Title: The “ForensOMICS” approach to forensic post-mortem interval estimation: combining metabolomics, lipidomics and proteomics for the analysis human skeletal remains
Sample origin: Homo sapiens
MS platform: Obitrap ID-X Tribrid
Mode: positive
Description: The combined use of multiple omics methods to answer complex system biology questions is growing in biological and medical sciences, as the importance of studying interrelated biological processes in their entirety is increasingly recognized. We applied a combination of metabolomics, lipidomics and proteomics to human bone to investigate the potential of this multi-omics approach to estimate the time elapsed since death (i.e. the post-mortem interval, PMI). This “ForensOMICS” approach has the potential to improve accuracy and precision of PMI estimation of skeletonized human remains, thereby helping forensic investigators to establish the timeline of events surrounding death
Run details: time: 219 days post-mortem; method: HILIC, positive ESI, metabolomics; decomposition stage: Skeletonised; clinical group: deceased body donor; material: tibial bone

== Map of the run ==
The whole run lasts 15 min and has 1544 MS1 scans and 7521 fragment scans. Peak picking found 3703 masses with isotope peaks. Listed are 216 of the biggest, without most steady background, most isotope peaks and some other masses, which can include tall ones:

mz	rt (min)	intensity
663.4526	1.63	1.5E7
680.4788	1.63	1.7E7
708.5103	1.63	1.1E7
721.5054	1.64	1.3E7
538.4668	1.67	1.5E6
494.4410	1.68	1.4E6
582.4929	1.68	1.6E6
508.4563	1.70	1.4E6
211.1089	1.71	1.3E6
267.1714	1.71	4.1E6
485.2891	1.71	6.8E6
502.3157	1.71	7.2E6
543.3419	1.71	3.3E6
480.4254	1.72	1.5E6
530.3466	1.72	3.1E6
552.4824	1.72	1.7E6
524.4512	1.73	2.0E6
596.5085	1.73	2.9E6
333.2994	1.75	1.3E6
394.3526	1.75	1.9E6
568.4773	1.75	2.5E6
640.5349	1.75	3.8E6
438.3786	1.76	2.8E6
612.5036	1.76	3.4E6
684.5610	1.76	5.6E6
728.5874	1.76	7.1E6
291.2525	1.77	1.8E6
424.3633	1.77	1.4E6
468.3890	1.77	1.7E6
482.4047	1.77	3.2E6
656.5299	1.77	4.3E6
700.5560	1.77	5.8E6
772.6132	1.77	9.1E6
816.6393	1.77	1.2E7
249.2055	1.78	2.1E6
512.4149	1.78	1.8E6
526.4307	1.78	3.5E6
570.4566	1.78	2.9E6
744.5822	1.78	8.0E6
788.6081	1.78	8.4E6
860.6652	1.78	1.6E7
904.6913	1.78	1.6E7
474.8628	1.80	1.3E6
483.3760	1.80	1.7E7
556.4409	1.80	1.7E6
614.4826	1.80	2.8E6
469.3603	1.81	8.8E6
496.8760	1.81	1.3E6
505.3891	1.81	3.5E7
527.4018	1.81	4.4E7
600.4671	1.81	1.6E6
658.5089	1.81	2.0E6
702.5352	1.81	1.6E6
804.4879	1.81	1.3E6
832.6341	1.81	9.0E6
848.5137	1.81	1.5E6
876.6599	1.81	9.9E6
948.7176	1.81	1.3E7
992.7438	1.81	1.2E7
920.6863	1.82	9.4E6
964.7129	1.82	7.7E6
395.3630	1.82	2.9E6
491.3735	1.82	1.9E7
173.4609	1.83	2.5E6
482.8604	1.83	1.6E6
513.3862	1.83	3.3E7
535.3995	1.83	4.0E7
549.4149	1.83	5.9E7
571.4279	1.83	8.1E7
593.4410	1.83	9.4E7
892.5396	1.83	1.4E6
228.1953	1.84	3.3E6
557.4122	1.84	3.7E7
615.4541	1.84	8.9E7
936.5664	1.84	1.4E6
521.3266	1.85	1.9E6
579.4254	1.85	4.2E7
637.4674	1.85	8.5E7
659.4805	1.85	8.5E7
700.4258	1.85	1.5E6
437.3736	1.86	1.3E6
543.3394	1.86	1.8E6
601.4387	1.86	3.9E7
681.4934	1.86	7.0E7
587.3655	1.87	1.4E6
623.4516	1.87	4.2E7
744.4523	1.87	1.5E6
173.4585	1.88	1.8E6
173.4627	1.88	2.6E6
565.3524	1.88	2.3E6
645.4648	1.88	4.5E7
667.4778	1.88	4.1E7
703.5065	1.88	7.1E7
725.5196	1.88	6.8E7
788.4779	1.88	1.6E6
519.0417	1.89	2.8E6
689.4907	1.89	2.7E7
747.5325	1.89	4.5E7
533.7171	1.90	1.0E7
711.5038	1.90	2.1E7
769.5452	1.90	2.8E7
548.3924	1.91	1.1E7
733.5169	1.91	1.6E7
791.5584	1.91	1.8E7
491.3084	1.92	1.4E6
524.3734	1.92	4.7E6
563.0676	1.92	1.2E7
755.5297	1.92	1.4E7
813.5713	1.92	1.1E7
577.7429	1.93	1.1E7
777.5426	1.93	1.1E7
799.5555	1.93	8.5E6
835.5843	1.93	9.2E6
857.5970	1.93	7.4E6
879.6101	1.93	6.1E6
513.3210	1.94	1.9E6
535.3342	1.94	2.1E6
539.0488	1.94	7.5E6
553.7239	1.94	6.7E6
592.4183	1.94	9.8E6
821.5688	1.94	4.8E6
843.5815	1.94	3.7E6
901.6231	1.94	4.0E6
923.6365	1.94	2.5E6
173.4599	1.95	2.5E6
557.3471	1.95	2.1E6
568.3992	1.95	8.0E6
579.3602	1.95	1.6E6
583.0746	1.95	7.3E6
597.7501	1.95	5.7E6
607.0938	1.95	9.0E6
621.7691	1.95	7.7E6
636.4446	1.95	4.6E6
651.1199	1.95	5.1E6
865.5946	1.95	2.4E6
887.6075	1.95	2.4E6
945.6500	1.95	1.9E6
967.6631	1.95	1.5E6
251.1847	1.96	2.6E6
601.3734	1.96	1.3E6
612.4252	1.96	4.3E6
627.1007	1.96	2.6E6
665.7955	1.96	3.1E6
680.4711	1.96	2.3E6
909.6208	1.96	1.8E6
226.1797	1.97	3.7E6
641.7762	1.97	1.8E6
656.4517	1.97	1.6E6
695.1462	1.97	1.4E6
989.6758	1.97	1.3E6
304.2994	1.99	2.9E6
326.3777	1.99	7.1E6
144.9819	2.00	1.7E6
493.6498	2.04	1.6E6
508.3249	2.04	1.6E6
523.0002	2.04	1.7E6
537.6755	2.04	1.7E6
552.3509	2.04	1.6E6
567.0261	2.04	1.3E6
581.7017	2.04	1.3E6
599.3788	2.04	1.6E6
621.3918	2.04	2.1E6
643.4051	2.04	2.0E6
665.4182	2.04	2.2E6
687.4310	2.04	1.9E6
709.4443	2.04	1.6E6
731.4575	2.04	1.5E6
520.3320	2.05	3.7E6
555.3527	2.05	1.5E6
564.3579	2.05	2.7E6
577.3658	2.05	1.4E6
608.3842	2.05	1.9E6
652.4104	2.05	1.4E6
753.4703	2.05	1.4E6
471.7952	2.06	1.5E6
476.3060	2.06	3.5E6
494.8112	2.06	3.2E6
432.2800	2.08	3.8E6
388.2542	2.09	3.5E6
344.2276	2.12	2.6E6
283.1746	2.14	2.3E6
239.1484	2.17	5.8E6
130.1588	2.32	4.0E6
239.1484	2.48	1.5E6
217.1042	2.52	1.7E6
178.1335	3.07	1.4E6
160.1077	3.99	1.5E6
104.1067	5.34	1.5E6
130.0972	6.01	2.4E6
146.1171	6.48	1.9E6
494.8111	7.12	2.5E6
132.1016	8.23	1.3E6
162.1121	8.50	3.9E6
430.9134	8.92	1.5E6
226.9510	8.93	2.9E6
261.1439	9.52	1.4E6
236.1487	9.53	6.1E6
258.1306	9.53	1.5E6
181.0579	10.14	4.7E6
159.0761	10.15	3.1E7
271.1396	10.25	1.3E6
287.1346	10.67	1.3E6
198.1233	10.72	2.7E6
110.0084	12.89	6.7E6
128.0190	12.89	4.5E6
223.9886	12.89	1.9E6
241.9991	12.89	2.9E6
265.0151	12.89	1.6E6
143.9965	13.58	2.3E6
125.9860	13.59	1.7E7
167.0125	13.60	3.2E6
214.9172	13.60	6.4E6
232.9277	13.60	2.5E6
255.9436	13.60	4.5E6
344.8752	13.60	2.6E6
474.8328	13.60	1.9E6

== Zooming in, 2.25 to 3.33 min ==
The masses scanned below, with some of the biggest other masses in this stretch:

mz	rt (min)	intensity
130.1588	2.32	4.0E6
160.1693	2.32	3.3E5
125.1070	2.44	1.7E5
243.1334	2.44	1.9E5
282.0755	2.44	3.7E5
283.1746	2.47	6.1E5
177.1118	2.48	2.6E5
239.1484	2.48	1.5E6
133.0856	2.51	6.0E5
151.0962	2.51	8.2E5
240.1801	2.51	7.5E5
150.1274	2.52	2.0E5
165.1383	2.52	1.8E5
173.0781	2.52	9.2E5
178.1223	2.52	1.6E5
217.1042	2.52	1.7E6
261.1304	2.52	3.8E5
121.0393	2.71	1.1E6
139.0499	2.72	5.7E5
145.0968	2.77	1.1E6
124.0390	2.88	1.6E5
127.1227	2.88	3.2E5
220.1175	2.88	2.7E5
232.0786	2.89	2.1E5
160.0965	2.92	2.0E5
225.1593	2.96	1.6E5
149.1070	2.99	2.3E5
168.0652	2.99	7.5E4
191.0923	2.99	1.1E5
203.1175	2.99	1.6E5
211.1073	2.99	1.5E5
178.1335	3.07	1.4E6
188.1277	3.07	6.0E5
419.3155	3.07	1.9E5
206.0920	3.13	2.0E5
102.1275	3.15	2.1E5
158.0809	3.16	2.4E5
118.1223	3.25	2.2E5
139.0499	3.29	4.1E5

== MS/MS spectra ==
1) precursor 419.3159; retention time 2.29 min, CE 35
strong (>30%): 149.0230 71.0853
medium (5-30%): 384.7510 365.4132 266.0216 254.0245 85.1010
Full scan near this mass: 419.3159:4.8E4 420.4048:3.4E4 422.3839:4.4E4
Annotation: Likely Diisononyl phthalate, CC(C)CCCCCCOC(=O)c1ccccc1C(=O)OCCCCCCC(C)C or a close isomer (C26H42O4, [M+H]+). (p = 0.81). Likely class: Benzene and substituted derivatives.
Annotated peaks: m/z 71.0853 C5H11+; m/z 85.1010 C6H13+; m/z 149.0230 C8H5O3+
Structure candidates for C26H42O4 [M+H]+, most likely first: Diisononyl phthalate, CC(C)CCCCCCOC(=O)c1ccccc1C(=O)OCCCCCCC(C)C 0.20; Bis(3,5,5-trimethylhexyl) phthalate, CC(CCOC(=O)c1ccccc1C(=O)OCCC(C)CC(C)(C)C)CC(C)(C)C 0.09; bis(2,4-dimethylheptyl) benzene-1,2-dicarboxylate, CCCC(C)CC(C)COC(=O)c1ccccc1C(=O)OCC(C)CC(C)CCC 0.05; Dinonyl phthalate, CCCCCCCCCOC(=O)c1ccccc1C(=O)OCCCCCCCCC 0.04; none of these 0.62

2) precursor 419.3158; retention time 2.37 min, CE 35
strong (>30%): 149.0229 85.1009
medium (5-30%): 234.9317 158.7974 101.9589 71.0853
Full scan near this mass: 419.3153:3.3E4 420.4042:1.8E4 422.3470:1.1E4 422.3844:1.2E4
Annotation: C26H43O4+; most likely C26H42O4 as [M+H]+. No structure assigned. (p = 0.95). Likely class: Benzene and substituted derivatives.
Annotated peaks: m/z 71.0853 C5H11+; m/z 85.1009 C6H13+; m/z 149.0229 C8H5O3+

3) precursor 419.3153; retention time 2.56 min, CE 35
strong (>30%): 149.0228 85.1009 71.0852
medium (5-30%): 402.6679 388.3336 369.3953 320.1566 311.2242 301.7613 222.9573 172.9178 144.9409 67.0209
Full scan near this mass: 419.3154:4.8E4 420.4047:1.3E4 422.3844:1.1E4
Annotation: [M+H]+ of C26H42O4; best candidate, uncertain: Maxacalcitol, C=C1C(=CC=C2CCCC3(C)C2CCC3C(C)OCCC(C)(C)O)CC(O)CC1O.

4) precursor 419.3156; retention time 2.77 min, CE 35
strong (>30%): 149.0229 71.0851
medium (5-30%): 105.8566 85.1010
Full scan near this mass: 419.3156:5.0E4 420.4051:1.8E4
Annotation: C26H43O4+; most likely C26H42O4 as [M+H]+. No structure assigned. (p = 0.78). Likely class: Benzene and substituted derivatives.
Annotated peaks: m/z 71.0851 C5H11+; m/z 85.1010 C6H13+; m/z 149.0229 C8H5O3+
Structure candidates for C26H42O4 [M+H]+, most likely first: Diisononyl phthalate, CC(C)CCCCCCOC(=O)c1ccccc1C(=O)OCCCCCCC(C)C 0.37; Maxacalcitol, C=C1C(=CC=C2CCCC3(C)C2CCC3C(C)OCCC(C)(C)O)CC(O)CC1O 0.06; none of these 0.57

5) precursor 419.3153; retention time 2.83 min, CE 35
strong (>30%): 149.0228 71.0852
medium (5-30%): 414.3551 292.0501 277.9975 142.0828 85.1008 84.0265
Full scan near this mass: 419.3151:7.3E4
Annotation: C26H43O4+; most likely C26H42O4 as [M+H]+. No structure assigned. (p = 0.95). Likely class: Benzene and substituted derivatives.
Annotated peaks: m/z 71.0852 C5H11+; m/z 85.1008 C6H13+; m/z 149.0228 C8H5O3+

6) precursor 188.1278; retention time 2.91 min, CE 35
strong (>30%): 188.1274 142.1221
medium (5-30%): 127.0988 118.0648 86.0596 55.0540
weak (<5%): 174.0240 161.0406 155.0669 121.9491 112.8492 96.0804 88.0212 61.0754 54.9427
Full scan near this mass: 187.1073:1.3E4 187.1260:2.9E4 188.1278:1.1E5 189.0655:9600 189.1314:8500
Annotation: C9H18NO3+; most likely C9H17NO3 as [M+H]+. No structure assigned. (p = 0.85). Likely class: Carboxylic acids and derivatives.
Annotated peaks: m/z 55.0540 C4H7+; m/z 86.0596 C4H8NO+; m/z 96.0804 C6H10N+; m/z 118.0648 C8H8N+; m/z 142.1221 C8H16NO+; m/z 188.1274 precursor

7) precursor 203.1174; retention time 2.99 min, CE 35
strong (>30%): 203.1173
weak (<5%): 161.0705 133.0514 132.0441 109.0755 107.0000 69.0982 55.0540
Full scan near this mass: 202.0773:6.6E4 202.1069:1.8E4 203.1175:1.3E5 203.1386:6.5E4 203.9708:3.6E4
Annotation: The ion is C12H15N2O+. (p = 0.94).
Annotated peaks: m/z 55.0540 C4H7+; m/z 109.0755 C6H9N2+; m/z 132.0441 C8H6NO+; m/z 133.0514 C8H7NO+•; m/z 161.0705 C9H9N2O+; m/z 203.1173 precursor

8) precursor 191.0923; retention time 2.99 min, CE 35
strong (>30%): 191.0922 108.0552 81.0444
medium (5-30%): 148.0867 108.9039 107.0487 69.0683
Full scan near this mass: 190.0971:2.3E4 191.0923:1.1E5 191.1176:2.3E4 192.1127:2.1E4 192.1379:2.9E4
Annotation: C9H11N4O+; most likely C9H10N4O as [M+H]+. No structure assigned. (p = 0.83).
Annotated peaks: m/z 81.0444 C4H5N2+; m/z 107.0487 C7H7O+; m/z 108.0552 C5H6N3+; m/z 148.0867 C8H10N3+; m/z 191.0922 precursor

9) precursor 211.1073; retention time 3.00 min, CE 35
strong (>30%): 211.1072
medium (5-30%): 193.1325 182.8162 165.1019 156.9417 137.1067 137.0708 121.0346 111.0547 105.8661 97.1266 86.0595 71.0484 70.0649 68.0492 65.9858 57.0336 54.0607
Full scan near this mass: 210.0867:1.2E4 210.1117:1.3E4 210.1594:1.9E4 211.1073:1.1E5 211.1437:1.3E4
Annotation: The ion is C10H15N2O3+. (p = 0.98).
Annotated peaks: m/z 57.0336 C3H5O+; m/z 68.0492 C4H6N+; m/z 70.0649 C4H8N+; m/z 71.0484 C4H7O+; m/z 86.0595 C4H8NO+; m/z 111.0547 C5H7N2O+; m/z 137.0708 C7H9N2O+; m/z 137.1067 C8H13N2+; m/z 165.1019 C9H13N2O+; m/z 211.1072 precursor
Structure candidates for C10H14N2O3 [M+H]+, most likely first: Pelopurin A, O=C1C2CCCN2C(=O)C2(O)CCCN12 0.11; Cyclic-Pro-hyp, O=C1C2CC(O)CN2C(=O)C2CCCN12 0.05; none of these 0.84

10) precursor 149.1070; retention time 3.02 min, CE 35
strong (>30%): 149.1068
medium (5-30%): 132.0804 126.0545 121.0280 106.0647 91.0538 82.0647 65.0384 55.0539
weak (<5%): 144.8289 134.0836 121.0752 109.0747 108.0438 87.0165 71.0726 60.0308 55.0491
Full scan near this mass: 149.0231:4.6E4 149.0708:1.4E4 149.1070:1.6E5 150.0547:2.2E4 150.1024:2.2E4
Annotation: The ion is C9H13N2+. (p = 1.00).
Annotated peaks: m/z 55.0539 C4H7+; m/z 65.0384 C5H5+; m/z 82.0647 C5H8N+; m/z 91.0538 C7H7+; m/z 106.0647 C7H8N+; m/z 109.0747 C6H9N2+; m/z 121.0752 C7H9N2+; m/z 132.0804 C9H10N+; m/z 149.1068 precursor
Structure candidates for C9H12N2 [M+H]+, most likely first: benzyl(ethyl)diazene, CCN=NCc1ccccc1 0.05; 7-Methyl-1,2,3,4-tetrahydro-1,8-naphthyridine, Cc1ccc2c(n1)NCCC2 0.05; none of these 0.90

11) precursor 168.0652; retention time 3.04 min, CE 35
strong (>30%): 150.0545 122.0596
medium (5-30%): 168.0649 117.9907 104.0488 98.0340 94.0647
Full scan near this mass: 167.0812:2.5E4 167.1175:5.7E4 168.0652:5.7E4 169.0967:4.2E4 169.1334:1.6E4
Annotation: The ion is C8H10NO3+. (p = 1.00). Likely class: Pyridines and derivatives.
Annotated peaks: m/z 94.0647 C6H8N+; m/z 104.0488 C7H6N+; m/z 122.0596 C7H8NO+; m/z 150.0545 C8H8NO2+; m/z 168.0649 precursor

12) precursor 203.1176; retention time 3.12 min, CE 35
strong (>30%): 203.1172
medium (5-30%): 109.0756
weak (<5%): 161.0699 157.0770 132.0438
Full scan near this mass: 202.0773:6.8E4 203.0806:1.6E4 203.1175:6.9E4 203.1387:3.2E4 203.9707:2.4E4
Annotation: The ion is C12H15N2O+. (p = 0.97).
Annotated peaks: m/z 109.0756 C6H9N2+; m/z 132.0438 C8H6NO+; m/z 161.0699 C9H9N2O+; m/z 203.1172 precursor

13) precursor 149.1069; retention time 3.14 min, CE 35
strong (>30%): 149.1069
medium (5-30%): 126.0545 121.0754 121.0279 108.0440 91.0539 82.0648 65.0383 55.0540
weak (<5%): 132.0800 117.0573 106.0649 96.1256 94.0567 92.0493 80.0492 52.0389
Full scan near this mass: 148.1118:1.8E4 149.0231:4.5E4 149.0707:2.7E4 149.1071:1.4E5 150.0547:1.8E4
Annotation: The ion is C9H13N2+. (p = 1.00).
Annotated peaks: m/z 55.0540 C4H7+; m/z 65.0383 C5H5+; m/z 80.0492 C5H6N+; m/z 82.0648 C5H8N+; m/z 91.0539 C7H7+; m/z 92.0493 C6H6N+; m/z 106.0649 C7H8N+; m/z 117.0573 C8H7N+•; m/z 121.0754 C7H9N2+; m/z 132.0800 C9H10N+; m/z 149.1069 precursor
Structure candidates for C9H12N2 [M+H]+, most likely first: benzyl(ethyl)diazene, CCN=NCc1ccccc1 0.05; 7-Methyl-1,2,3,4-tetrahydro-1,8-naphthyridine, Cc1ccc2c(n1)NCCC2 0.05; none of these 0.90

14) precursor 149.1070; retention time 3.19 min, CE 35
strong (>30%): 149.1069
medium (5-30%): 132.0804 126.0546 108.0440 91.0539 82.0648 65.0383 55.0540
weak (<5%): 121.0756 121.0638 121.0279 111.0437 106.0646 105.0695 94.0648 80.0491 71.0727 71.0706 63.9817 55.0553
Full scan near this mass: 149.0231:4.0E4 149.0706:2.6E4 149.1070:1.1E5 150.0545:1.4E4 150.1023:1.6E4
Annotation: The ion is C9H13N2+. (p = 1.00).
Annotated peaks: m/z 55.0540 C4H7+; m/z 65.0383 C5H5+; m/z 80.0491 C5H6N+; m/z 82.0648 C5H8N+; m/z 91.0539 C7H7+; m/z 94.0648 C6H8N+; m/z 105.0695 C8H9+; m/z 106.0646 C7H8N+; m/z 121.0756 C7H9N2+; m/z 132.0804 C9H10N+; m/z 149.1069 precursor
Structure candidates for C9H12N2 [M+H]+, most likely first: benzyl(ethyl)diazene, CCN=NCc1ccccc1 0.05; 7-Methyl-1,2,3,4-tetrahydro-1,8-naphthyridine, Cc1ccc2c(n1)NCCC2 0.05; none of these 0.90

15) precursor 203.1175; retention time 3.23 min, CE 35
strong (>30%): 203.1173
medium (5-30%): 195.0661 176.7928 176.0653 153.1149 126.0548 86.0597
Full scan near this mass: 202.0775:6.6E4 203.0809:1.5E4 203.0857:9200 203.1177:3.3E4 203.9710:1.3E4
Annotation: Tentative composition C12H15N2O+. The spectrum may be mixed.

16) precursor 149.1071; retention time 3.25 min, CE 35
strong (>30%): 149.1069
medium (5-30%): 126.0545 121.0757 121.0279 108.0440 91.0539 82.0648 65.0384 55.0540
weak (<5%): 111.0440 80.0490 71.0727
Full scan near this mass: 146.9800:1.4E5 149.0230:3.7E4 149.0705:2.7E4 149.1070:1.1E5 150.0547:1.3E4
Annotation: The ion is C9H13N2+. (p = 1.00).
Annotated peaks: m/z 55.0540 C4H7+; m/z 65.0384 C5H5+; m/z 80.0490 C5H6N+; m/z 82.0648 C5H8N+; m/z 91.0539 C7H7+; m/z 121.0757 C7H9N2+; m/z 149.1069 precursor
Structure candidates for C9H12N2 [M+H]+, most likely first: benzyl(ethyl)diazene, CCN=NCc1ccccc1 0.05; 7-Methyl-1,2,3,4-tetrahydro-1,8-naphthyridine, Cc1ccc2c(n1)NCCC2 0.05; none of these 0.90

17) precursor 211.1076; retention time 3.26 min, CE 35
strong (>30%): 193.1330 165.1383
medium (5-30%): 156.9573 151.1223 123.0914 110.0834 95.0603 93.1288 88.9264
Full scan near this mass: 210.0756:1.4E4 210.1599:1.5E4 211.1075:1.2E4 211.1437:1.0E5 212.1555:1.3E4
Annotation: Tentative composition C10H15N2O3+. This scan alone may not settle the call. Much of the strong signal is not assigned to this ion. The spectrum may be mixed.

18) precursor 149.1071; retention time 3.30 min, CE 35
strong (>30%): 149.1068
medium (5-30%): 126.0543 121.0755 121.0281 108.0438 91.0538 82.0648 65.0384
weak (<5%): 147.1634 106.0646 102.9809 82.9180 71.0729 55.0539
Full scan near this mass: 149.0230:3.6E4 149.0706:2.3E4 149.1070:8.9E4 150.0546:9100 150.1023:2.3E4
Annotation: The ion is C9H13N2+. (p = 1.00).
Annotated peaks: m/z 55.0539 C4H7+; m/z 65.0384 C5H5+; m/z 82.0648 C5H8N+; m/z 91.0538 C7H7+; m/z 106.0646 C7H8N+; m/z 121.0755 C7H9N2+; m/z 149.1068 precursor
Structure candidates for C9H12N2 [M+H]+, most likely first: benzyl(ethyl)diazene, CCN=NCc1ccccc1 0.05; 7-Methyl-1,2,3,4-tetrahydro-1,8-naphthyridine, Cc1ccc2c(n1)NCCC2 0.05; none of these 0.90

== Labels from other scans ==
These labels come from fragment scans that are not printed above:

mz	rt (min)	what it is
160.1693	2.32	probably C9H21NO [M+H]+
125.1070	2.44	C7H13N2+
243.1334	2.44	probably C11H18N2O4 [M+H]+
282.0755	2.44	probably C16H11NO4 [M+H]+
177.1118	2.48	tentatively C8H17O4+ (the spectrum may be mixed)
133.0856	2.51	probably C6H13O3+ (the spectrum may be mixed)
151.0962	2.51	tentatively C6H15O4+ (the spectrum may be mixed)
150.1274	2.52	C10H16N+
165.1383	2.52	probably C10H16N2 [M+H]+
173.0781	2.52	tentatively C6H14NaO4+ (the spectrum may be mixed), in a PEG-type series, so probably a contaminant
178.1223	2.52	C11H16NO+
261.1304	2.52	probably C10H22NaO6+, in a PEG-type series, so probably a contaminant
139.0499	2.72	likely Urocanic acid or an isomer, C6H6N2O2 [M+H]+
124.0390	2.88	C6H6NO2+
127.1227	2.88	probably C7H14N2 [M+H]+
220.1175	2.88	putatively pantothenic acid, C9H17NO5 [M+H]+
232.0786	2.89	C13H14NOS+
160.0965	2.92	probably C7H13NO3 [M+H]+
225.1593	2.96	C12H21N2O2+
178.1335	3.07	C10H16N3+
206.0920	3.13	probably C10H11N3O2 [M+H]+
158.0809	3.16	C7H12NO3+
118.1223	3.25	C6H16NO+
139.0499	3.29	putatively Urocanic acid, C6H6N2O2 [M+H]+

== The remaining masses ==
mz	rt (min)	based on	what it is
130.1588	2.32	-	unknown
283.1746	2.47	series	probably an ethoxylated polymer, one of a series 44.026 Da apart in neutral mass
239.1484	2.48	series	probably an ethoxylated polymer, one of a series 44.026 Da apart in neutral mass
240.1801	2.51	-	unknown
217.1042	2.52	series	probably an ethoxylated polymer, one of a series 44.026 Da apart in neutral mass
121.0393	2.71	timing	probably [M+H-H2O]+ of the molecule that gives 139.0499 (likely Urocanic acid or an isomer)
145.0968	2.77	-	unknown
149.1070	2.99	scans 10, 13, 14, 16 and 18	C9H13N2+
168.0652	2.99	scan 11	C8H10NO3+
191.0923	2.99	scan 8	probably C9H10N4O [M+H]+
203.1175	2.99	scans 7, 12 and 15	C12H15N2O+
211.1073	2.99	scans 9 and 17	C10H15N2O3+
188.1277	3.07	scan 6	probably C9H17NO3 [M+H]+
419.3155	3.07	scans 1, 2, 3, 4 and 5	likely Diisononyl phthalate or an isomer, C26H42O4 [M+H]+, usually a lab contaminant
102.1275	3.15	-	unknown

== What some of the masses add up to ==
- At 2.72 min, 2 masses probably come from one molecule, likely Urocanic acid or an isomer (C6H6N2O2): 139.0499 [M+H]+ and 121.0393 [M+H-H2O]+.